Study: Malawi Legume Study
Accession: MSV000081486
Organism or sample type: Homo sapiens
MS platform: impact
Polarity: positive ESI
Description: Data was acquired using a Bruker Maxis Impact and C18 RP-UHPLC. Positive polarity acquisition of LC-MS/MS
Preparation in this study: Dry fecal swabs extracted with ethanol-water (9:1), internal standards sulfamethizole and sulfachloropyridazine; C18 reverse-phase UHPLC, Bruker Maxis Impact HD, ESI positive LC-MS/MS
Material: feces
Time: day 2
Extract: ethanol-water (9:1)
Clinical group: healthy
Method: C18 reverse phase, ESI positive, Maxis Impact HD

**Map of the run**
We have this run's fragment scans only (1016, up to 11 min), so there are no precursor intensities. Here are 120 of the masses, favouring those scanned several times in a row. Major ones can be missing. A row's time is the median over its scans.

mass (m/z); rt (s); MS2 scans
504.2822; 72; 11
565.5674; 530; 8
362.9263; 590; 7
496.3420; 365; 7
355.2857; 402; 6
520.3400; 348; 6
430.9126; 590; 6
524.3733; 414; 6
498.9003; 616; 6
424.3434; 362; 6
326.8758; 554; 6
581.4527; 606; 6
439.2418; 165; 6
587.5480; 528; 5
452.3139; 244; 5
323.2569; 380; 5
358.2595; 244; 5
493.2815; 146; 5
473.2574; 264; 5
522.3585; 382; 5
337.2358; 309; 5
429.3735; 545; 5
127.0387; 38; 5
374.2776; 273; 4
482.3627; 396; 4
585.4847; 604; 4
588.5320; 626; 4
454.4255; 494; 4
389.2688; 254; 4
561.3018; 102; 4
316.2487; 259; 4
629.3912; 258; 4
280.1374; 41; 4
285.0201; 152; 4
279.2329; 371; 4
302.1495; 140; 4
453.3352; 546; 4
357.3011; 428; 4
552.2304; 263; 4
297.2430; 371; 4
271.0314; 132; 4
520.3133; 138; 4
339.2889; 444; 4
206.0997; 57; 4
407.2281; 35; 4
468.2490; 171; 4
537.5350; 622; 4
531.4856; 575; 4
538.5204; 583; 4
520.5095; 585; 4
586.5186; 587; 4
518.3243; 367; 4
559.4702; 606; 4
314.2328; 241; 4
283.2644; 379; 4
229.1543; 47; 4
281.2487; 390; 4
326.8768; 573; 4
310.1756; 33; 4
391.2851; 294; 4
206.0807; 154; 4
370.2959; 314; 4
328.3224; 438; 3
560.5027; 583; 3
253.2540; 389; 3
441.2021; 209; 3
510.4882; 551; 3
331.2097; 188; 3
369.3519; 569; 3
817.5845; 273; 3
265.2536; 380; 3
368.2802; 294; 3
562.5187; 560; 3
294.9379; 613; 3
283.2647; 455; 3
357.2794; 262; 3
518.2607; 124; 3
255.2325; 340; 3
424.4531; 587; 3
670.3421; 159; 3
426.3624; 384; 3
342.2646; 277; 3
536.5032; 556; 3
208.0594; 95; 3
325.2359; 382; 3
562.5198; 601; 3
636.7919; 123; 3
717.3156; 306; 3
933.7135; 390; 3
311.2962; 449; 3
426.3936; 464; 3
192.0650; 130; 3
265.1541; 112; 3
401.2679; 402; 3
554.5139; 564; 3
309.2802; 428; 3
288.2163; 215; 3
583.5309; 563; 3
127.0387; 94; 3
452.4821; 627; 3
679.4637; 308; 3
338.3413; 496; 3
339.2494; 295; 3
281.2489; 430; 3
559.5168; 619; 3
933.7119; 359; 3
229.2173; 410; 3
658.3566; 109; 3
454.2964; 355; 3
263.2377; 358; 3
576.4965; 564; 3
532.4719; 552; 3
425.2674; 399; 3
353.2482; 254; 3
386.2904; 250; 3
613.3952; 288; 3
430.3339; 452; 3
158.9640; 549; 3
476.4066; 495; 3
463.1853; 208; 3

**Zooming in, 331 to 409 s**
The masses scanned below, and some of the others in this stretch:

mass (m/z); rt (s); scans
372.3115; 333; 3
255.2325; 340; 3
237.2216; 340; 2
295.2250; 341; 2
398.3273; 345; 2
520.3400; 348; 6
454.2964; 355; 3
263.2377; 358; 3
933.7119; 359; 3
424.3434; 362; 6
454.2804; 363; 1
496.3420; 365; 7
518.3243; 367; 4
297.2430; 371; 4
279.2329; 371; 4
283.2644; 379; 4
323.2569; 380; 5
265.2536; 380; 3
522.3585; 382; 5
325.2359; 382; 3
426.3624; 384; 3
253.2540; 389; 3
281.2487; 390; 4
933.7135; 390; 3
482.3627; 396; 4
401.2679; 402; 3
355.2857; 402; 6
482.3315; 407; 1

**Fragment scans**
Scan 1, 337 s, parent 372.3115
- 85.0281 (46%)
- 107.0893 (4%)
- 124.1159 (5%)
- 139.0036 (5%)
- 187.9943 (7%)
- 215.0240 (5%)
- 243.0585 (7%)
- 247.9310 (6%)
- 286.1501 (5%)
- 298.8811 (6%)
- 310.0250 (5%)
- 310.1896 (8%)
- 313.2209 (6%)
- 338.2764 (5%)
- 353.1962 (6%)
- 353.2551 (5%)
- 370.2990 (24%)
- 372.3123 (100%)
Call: Best ion formula, uncertain: C21H42NO4+.

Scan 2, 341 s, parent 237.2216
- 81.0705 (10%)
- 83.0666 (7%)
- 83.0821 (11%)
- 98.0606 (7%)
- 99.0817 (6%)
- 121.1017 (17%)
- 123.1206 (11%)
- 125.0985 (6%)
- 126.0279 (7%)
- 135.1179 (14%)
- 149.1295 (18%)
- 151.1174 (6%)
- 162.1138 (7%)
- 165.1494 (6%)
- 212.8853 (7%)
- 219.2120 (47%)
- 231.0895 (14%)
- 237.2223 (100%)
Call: Composition C16H29O+; not identified further.

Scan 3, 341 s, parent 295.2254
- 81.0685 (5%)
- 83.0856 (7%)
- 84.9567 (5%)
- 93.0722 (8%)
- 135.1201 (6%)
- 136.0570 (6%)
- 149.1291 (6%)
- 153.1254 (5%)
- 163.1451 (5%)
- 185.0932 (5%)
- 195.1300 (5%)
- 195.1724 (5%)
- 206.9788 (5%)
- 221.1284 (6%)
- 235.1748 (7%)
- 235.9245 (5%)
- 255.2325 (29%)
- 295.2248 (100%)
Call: Best ion formula, uncertain: C18H31O3+. This scan alone may not settle the call.

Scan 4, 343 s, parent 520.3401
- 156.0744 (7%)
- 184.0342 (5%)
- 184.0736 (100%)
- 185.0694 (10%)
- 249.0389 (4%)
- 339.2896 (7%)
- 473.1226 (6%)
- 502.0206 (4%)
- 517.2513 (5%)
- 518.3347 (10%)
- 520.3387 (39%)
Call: A weak lead: LPC 18:2, C26H50NO7P, [M+H]+. Estimated probability 0.59.

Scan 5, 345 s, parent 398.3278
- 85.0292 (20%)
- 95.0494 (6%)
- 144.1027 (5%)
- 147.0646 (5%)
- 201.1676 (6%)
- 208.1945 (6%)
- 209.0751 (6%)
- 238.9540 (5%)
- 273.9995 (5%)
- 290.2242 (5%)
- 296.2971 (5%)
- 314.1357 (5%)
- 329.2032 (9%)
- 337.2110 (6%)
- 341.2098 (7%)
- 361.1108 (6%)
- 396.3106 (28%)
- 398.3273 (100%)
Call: Fragments are those of a acylcarnitine. Mass fits CAR 16:1, C23H43NO4, as [M+H]+.

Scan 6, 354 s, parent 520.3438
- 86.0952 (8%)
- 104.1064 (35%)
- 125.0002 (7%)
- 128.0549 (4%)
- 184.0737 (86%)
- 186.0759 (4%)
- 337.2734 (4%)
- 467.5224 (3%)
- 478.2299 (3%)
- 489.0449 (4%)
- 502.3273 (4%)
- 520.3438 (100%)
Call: A weak lead: LPC 18:2, C26H50NO7P, [M+H]+. Estimated probability 0.56.

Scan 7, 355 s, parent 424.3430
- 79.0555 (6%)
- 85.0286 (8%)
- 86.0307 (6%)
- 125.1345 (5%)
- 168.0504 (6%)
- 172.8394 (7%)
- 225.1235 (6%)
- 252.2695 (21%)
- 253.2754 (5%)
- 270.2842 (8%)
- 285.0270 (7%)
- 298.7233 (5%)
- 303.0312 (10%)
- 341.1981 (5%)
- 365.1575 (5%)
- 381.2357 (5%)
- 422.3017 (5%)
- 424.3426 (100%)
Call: Composition C25H46NO4+; not identified further. This scan alone may not settle the call.

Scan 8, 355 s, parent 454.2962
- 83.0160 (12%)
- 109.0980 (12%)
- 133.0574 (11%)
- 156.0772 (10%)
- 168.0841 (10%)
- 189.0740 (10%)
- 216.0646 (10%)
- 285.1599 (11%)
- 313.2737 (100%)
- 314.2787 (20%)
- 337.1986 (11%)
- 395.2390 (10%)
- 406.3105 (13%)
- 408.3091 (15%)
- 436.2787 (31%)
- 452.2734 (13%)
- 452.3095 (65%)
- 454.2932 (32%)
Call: Neutral losses: C2H8NO4P to 313.2737. Best ion formula, uncertain: C21H45NO7P+.

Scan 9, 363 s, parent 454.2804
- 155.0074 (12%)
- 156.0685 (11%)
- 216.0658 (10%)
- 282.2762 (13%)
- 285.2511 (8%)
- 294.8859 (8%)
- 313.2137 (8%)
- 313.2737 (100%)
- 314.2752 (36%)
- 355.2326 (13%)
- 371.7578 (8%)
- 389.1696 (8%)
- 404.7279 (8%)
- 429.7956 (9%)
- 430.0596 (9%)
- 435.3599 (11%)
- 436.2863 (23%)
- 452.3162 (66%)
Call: Best ion formula, uncertain: C24H40NO7+.

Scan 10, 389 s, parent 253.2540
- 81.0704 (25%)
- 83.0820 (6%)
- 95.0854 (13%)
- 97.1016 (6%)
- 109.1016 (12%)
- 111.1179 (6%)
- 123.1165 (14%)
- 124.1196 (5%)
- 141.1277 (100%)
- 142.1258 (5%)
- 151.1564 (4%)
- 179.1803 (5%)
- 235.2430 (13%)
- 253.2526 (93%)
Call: Composition C17H33O+; not identified further. Estimated probability 1.00.

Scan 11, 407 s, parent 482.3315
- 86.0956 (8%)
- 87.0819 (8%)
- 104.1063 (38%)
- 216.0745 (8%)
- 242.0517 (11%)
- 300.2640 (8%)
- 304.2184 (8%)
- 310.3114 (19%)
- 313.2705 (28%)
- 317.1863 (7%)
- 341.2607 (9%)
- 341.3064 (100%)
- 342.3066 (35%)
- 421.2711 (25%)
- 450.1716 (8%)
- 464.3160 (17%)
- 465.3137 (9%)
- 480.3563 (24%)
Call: Best ion formula, uncertain: C27H48NO4S+. This spectrum alone may not be enough to confirm it. Estimated probability 0.65.

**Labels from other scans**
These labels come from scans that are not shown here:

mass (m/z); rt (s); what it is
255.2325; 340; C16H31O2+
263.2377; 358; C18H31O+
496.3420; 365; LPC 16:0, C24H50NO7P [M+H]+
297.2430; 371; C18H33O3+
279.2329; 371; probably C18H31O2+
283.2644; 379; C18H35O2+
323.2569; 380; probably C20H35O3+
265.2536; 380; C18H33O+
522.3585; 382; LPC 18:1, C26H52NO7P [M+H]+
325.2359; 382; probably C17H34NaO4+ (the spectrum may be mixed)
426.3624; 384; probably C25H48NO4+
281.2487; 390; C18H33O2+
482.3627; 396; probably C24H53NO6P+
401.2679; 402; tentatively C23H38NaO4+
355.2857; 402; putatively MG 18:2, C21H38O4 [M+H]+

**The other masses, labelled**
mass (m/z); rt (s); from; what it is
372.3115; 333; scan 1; tentatively C21H42NO4+
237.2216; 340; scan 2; probably C16H29O+
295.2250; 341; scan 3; tentatively C18H31O3+
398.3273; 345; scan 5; CAR 16:1, C23H43NO4 [M+H]+
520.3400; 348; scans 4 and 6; tentatively LPC 18:2, C26H50NO7P [M+H]+
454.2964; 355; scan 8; tentatively C21H45NO7P+
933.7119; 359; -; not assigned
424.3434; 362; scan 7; probably C25H46NO4+
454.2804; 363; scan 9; tentatively C24H40NO7+
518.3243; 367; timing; probably [M+Na]+ of the molecule that gives 496.3420 (LPC 16:0)
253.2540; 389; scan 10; C17H33O+
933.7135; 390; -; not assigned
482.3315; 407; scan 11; tentatively C27H48NO4S+

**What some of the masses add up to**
- At 365 s, 2 masses probably come from one molecule, LPC 16:0 (C24H50NO7P): 496.3420 [M+H]+ and 518.3243 [M+Na]+.